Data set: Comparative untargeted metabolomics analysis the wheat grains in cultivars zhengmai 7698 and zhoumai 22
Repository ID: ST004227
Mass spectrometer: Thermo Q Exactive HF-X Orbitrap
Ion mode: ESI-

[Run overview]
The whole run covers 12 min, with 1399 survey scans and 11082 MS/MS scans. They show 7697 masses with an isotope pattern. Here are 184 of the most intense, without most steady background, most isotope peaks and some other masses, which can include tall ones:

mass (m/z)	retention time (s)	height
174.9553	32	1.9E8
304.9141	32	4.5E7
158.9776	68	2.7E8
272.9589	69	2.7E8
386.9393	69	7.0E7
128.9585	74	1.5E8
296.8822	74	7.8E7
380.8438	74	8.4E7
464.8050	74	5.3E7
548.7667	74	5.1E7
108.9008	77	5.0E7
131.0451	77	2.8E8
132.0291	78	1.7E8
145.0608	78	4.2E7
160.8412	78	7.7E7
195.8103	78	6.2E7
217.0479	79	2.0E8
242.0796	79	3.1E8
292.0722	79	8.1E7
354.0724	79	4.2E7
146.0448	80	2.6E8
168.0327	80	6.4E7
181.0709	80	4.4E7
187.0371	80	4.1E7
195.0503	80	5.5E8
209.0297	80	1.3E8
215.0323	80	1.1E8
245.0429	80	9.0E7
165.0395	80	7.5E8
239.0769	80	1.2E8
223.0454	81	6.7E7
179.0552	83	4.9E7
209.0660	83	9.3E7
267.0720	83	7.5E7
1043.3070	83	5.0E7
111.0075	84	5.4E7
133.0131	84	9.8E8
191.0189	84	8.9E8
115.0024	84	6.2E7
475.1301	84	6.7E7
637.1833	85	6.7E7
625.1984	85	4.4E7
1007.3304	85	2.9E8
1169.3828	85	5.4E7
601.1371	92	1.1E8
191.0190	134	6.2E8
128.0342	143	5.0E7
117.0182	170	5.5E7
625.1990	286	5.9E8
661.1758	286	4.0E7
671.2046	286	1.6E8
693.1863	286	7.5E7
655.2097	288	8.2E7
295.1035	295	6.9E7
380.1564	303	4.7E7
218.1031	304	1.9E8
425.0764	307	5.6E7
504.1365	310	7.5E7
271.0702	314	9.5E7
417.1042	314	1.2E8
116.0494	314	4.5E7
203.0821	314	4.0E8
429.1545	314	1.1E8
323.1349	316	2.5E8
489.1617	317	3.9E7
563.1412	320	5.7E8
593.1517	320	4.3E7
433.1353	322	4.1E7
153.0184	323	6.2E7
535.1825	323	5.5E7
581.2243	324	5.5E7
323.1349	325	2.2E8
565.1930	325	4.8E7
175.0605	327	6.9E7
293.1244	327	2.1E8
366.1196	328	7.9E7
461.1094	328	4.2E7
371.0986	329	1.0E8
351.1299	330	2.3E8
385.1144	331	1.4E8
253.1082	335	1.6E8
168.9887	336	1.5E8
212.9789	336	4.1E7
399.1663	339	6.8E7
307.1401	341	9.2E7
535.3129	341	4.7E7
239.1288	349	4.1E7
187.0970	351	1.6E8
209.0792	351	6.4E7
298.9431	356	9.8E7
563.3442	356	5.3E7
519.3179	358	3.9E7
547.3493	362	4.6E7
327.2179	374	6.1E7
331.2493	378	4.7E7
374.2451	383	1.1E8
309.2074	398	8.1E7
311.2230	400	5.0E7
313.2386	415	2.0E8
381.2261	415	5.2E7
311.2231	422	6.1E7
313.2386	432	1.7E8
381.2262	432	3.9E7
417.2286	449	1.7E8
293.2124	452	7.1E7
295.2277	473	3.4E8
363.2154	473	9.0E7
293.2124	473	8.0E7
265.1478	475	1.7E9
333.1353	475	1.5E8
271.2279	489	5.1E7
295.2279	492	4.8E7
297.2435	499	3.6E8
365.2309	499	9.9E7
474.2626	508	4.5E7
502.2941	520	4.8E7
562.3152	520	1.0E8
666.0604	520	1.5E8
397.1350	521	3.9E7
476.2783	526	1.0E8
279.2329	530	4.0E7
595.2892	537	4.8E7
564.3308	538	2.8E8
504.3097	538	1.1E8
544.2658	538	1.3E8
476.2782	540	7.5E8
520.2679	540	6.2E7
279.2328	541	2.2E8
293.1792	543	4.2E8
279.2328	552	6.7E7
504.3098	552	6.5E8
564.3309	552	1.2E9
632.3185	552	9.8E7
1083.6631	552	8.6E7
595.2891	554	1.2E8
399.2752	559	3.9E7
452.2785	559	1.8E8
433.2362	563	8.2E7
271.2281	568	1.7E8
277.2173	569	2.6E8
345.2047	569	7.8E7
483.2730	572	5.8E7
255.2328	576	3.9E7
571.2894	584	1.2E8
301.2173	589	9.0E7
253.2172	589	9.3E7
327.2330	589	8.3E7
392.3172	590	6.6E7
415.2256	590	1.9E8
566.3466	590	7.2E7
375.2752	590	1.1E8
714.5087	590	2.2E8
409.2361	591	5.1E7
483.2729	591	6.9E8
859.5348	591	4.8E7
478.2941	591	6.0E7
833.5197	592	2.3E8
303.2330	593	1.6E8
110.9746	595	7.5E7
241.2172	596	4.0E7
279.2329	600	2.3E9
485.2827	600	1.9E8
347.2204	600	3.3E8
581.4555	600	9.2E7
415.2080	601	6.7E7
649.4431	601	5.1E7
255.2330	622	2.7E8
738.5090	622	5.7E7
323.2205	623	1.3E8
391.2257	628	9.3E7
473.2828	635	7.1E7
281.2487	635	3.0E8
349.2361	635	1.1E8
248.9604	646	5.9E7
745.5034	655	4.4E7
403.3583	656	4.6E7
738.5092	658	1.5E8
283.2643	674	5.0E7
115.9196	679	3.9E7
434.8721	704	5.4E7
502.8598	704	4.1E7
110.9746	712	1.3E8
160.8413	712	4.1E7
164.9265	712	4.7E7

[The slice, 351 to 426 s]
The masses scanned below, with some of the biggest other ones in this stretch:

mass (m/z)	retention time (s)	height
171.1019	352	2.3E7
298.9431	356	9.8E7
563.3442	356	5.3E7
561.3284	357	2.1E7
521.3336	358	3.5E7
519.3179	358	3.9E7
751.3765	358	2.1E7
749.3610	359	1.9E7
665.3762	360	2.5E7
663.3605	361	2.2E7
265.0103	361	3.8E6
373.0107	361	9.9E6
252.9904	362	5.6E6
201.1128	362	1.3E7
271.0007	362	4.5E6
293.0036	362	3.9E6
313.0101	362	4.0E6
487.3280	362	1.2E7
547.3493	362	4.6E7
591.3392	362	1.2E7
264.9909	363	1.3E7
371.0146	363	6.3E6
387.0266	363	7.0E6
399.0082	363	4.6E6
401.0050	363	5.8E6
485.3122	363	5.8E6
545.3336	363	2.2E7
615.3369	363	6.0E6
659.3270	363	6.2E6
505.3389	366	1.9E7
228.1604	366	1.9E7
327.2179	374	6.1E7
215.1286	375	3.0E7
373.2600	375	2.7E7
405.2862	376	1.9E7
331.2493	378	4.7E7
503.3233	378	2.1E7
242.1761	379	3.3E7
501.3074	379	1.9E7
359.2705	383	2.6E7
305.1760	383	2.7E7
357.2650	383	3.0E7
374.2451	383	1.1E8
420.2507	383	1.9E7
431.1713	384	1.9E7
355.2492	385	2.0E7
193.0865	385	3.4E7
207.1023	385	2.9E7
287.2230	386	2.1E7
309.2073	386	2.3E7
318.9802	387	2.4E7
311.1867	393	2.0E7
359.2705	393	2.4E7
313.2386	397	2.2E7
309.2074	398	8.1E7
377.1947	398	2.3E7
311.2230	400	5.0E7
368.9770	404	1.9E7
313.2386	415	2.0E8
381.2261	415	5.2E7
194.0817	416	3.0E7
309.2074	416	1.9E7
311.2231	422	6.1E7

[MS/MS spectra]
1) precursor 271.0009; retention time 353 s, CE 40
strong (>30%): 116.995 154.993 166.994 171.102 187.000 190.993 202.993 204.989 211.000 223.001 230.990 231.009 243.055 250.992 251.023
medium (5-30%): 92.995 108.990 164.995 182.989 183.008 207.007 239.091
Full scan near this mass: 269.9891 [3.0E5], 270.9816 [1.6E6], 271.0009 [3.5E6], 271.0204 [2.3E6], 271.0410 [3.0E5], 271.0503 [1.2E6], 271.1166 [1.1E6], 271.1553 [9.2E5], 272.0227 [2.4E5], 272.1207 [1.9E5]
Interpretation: No formula scored well. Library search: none. The spectrum may be mixed.

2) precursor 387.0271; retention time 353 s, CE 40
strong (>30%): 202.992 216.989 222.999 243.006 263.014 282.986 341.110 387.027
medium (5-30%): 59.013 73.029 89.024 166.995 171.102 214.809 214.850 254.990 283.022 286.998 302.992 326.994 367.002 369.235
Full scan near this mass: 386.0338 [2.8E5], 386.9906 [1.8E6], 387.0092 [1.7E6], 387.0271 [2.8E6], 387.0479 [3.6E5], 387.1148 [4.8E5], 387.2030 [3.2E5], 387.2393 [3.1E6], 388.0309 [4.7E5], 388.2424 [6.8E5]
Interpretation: Reads as metal adduct ion. The spectrum may be mixed.

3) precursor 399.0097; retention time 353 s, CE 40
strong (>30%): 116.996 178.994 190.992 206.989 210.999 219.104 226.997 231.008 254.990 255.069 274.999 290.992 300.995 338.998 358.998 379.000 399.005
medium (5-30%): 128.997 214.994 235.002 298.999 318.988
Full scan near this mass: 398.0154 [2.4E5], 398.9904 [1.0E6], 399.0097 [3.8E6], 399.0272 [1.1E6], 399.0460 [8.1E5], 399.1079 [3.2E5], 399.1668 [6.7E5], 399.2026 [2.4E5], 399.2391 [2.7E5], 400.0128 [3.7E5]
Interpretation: Precursor loses HF to 379.000. Formula candidates: C11H16N2O8PS2-, score 0.25. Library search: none. The spectrum may be mixed.

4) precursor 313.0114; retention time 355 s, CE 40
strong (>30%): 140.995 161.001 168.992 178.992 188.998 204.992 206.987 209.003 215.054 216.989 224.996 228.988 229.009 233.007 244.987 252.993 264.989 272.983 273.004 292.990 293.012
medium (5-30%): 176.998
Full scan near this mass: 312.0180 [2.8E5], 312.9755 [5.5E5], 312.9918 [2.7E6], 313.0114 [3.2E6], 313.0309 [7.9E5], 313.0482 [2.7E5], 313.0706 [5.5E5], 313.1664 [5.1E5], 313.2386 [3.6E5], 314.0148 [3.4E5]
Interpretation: Reads as metal adduct ion. The spectrum may be mixed.

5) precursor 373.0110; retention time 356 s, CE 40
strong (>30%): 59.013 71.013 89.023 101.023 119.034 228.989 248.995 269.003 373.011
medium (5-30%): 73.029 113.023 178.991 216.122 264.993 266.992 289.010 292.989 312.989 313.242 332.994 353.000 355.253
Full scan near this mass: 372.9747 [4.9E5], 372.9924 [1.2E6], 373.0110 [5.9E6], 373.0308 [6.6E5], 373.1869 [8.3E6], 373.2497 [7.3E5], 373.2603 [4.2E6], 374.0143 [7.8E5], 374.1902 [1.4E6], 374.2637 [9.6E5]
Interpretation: No formula scored well. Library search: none. The spectrum may be mixed.

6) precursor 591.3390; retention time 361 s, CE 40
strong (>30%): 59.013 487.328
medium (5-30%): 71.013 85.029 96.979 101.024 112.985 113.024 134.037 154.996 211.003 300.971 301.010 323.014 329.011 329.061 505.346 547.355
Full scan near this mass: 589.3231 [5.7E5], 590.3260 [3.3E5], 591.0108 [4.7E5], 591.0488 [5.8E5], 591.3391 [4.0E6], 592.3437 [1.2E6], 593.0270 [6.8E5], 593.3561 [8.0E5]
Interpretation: Composition C29H51O12-; not identified further. Another ion of the same compound would help confirm this.

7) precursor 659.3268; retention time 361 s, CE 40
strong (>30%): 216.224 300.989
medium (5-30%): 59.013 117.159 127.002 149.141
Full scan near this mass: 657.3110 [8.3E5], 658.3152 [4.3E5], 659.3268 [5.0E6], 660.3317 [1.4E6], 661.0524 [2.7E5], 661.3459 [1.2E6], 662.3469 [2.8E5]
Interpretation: Appears at about the same time as scan 6, and the two masses fit one molecule, C28H50O10, as [M+HCOO]- there and [M+HCOO+HCOONa]- here. Going by this scan only: Formula candidates: C40H46F3N2OS-, score 0.24. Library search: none.

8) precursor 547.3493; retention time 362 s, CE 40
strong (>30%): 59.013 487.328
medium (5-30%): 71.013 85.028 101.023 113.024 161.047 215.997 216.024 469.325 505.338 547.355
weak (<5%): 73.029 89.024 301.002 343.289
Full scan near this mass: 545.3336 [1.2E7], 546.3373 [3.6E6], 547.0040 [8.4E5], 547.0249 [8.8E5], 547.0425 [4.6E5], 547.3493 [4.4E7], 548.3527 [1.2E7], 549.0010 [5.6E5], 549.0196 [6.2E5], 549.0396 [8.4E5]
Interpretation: Best ion formula, uncertain: C28H51O10-. Another ion of the same compound would help confirm this.
Peak assignments: 113.024: C5H5O3-; 101.023: C4H5O3-; 85.028: C4H5O2-; 73.029: C3H5O2-; 71.013: C3H3O2-; 59.013: C2H3O2-

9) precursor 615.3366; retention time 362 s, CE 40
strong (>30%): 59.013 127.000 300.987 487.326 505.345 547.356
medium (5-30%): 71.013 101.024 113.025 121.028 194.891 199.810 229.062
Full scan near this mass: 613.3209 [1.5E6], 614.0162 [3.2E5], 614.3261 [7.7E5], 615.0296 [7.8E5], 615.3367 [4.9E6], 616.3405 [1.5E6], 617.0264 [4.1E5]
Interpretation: Best ion formula, uncertain: C29H52NaO12-. Another ion of the same compound would help confirm this.
Peak assignments: 487.326: C26H47O8- (C3H5NaO4 lost); 127.000: C3H4NaO4-; 121.028: C7H5O2-; 101.024: C4H5O3-; 71.013: C3H3O2-; 59.013: C2H3O2-

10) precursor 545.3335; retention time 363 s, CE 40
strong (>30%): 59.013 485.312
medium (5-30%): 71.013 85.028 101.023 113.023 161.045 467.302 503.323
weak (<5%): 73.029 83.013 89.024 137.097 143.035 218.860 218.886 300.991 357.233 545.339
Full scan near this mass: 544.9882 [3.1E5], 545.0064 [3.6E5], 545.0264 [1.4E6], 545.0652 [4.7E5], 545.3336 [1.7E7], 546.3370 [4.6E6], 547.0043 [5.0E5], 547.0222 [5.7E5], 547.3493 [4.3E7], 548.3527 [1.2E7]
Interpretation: Appears at about the same time as scan 6, and together they fit one molecule, C28H50O10, as [M+HCOO]- there and [M-H]- here. That would make the ion C28H49O10-.
Peak assignments: 161.045: C6H9O5-; 137.097: C9H13O-; 113.023: C5H5O3-; 101.023: C4H5O3-; 85.028: C4H5O2-; 71.013: C3H3O2-; 59.013: C2H3O2-

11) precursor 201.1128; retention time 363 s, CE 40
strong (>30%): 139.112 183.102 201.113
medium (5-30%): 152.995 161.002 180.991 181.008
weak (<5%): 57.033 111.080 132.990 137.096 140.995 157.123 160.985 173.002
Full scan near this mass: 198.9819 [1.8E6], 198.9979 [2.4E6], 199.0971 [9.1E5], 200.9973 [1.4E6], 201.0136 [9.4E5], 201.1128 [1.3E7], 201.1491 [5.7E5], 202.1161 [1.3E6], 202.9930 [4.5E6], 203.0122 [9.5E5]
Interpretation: Best ion formula, uncertain: C10H17O4-. This spectrum alone may not be enough to confirm it.
Peak assignments: 201.113: precursor; 183.102: C10H15O3- (H2O lost); 139.112: C9H15O- (CH2O3 lost); 137.096: C9H13O- (CH2O2 + H2O lost); 111.080: C7H11O- (C3H6O3 lost); 57.033: C3H5O- (C7H12O3 lost)
Chance of each structure for C10H18O4 [M-H]-: Sebacic acid, O=C(O)CCCCCCCCC(=O)O, p=21%; 3,4-dimethyloctanedioic acid, CC(CCCC(=O)O)C(C)CC(=O)O, p=5%; other, p=74%

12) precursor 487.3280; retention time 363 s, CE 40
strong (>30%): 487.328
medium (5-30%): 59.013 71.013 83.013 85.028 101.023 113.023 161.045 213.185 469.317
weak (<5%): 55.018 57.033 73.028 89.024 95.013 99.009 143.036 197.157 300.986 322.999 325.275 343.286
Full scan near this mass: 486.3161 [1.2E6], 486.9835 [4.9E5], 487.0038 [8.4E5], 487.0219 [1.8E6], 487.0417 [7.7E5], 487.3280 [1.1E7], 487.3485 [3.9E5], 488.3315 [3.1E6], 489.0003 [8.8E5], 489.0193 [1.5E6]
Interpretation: Elutes with scan 9, which has this ion among its fragments, so it may be a piece broken off in the ion source. From this scan alone: No formula scored well. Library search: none.

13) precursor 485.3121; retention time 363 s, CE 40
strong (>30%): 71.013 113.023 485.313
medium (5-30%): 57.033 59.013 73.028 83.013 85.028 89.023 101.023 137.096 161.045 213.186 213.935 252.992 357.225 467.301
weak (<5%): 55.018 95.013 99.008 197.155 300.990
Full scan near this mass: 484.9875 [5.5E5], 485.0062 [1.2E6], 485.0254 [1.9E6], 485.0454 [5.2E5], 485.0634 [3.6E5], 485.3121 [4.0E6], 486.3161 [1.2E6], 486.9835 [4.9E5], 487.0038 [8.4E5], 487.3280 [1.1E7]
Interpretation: No formula scored well. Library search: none. The spectrum may be mixed.

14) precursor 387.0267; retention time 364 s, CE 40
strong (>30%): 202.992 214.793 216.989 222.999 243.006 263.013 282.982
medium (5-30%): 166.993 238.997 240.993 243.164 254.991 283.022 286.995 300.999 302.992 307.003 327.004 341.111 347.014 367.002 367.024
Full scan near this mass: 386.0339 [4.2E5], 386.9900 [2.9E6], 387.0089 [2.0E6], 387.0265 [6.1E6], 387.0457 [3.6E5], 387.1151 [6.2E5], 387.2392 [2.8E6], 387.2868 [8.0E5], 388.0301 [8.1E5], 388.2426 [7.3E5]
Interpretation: Reads as metal adduct ion. The spectrum may be mixed.

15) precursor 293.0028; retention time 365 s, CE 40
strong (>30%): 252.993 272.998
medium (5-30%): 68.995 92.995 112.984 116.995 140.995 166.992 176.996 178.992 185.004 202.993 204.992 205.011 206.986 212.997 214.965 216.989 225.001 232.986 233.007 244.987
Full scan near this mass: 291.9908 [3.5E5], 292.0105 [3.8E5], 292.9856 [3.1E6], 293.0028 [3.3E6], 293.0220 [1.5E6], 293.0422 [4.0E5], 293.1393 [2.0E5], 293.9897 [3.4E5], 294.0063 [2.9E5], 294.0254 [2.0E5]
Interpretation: Reads as metal adduct ion. The spectrum may be mixed.

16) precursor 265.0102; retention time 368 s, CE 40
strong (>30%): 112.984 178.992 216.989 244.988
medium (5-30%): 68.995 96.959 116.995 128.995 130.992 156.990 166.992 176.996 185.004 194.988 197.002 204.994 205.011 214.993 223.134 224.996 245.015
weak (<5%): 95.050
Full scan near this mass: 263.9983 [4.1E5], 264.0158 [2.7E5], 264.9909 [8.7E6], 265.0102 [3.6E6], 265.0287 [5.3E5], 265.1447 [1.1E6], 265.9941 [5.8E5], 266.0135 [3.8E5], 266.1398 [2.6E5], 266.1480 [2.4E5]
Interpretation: Best ion formula, uncertain: C8H4F7O2-. Another ion of the same compound would help confirm this. The spectrum may be mixed.
Peak assignments: 216.989: C7F7- (CH4O2 lost); 194.988: C4HF6O2- (C4H3F lost); 176.996: C7HF4O-; 156.990: C4HF4O2- (C4H3F3 lost); 116.995: C5F3- (C3H4F4O2 lost); 112.984: C2F3O2- (C6H4F4 lost); 68.995: CF3- (C7H4F4O2 lost)

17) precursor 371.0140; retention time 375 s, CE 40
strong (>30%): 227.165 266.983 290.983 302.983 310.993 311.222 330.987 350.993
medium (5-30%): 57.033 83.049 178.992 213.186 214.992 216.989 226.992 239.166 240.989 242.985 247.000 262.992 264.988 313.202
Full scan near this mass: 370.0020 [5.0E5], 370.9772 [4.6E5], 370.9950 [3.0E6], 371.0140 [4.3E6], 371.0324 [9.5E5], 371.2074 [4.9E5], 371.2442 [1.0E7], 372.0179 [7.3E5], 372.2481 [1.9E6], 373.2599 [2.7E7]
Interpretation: No formula scored well. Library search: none. The spectrum may be mixed.

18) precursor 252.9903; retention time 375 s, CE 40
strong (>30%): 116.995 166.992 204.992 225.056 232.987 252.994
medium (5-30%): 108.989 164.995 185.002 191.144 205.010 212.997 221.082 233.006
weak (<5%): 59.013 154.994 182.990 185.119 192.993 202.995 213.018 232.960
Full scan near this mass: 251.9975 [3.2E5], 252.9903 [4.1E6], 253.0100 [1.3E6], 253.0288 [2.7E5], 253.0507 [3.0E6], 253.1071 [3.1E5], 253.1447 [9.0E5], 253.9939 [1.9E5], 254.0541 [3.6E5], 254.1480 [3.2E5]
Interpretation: Probably not a sample metabolite as such: copper adduct ion, CuC9H11O3Na-. The spectrum may be mixed.

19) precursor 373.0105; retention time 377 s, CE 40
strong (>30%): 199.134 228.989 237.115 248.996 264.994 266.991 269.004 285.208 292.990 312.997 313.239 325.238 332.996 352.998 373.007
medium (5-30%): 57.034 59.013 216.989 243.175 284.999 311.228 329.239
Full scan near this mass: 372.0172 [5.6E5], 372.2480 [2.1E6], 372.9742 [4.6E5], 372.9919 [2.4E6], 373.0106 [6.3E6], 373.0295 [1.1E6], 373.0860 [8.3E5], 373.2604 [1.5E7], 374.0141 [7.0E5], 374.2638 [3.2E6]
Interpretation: No formula scored well. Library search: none. The spectrum may be mixed.

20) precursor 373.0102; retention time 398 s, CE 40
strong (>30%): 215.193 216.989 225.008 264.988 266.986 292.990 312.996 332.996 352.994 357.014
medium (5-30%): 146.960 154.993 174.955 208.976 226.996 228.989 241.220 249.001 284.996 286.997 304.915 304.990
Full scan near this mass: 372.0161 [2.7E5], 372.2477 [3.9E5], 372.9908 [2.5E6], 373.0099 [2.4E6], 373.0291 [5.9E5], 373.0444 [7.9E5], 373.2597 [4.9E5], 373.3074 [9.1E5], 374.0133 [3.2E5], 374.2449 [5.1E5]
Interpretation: No formula scored well. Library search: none. The spectrum may be mixed.

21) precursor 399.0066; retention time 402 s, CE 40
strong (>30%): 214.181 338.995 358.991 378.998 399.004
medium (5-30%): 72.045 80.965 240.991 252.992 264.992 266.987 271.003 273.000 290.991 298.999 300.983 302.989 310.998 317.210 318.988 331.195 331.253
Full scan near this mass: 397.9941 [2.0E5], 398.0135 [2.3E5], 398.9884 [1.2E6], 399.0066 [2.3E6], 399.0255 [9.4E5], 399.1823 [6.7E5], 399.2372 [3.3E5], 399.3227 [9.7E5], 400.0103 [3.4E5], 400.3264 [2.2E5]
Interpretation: Precursor loses HF to 378.998. No formula scored well. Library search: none. The spectrum may be mixed.

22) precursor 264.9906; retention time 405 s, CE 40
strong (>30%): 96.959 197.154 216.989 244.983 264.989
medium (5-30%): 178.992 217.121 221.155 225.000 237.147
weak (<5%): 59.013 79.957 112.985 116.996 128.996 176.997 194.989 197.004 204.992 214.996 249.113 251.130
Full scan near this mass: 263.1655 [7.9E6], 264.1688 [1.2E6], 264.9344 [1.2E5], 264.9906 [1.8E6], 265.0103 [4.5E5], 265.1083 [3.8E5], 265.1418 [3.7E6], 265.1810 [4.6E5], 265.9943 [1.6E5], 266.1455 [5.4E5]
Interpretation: Precursor loses HF to 244.983. No formula scored well. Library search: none. The spectrum may be mixed.

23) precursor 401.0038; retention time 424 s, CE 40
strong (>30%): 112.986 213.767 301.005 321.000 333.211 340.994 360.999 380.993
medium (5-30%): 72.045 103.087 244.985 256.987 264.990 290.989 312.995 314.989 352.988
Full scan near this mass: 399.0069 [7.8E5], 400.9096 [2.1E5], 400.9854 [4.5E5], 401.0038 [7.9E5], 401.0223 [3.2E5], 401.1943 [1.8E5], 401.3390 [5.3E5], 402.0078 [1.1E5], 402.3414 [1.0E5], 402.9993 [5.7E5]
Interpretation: No formula scored well. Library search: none. The spectrum may be mixed.

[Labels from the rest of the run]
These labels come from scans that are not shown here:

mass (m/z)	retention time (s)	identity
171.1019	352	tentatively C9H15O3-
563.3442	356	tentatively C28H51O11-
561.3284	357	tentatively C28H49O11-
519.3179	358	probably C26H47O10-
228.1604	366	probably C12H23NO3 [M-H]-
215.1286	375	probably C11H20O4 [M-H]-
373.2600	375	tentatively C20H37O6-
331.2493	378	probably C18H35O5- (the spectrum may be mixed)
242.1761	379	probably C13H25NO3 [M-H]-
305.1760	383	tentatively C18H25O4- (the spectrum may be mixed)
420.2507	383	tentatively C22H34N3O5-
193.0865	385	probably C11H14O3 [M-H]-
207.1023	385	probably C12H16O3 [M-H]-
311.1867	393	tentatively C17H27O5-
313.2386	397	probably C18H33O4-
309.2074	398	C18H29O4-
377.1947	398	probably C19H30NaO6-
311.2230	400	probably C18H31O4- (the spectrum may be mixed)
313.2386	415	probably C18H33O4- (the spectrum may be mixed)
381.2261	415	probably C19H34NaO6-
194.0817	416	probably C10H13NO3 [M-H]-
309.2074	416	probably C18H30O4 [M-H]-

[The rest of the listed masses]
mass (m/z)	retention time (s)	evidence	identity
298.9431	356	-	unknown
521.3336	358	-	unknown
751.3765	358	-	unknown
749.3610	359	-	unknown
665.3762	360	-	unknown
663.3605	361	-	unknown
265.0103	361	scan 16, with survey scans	probably an isotope peak of 263.0114, and not the ion that its scan alone suggests
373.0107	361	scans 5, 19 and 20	unknown
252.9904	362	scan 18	probably a copper adduct ion
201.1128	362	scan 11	tentatively C10H17O4-
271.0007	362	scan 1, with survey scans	probably an isotope peak of 269.0021
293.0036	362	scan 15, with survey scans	probably an isotope peak of 291.0074
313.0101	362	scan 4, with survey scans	probably an isotope peak of 311.0128
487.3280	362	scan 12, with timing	probably an in-source fragment of the molecule that gives 615.3369 (tentatively C29H52NaO12-)
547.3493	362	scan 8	tentatively C28H51O10-
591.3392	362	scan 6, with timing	probably [M+HCOO]- of the molecule that gives 545.3336 (tentatively C28H50O10)
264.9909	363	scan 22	unknown
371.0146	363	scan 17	unknown
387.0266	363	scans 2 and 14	probably a metal adduct ion
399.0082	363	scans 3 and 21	unknown
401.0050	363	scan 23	unknown
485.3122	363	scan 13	unknown
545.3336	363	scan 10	tentatively C28H49O10-, which with 591.3392 and 659.3270 fits [M-H]- of C28H50O10
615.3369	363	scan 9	tentatively C29H52NaO12-
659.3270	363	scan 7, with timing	probably [M+CF3COO]- of the molecule that gives 545.3336 (tentatively C28H50O10)
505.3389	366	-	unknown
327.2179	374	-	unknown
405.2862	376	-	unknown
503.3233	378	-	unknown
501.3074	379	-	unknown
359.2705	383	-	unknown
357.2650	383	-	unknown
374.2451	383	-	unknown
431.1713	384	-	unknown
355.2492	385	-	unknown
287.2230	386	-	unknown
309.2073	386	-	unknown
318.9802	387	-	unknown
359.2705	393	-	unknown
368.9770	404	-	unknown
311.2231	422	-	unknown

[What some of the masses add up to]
- At 363 s, 3 masses probably come from one molecule, C28H50O10: 545.3336 [M-H]-, 591.3392 [M+HCOO]- and 659.3270 [M+CF3COO]-.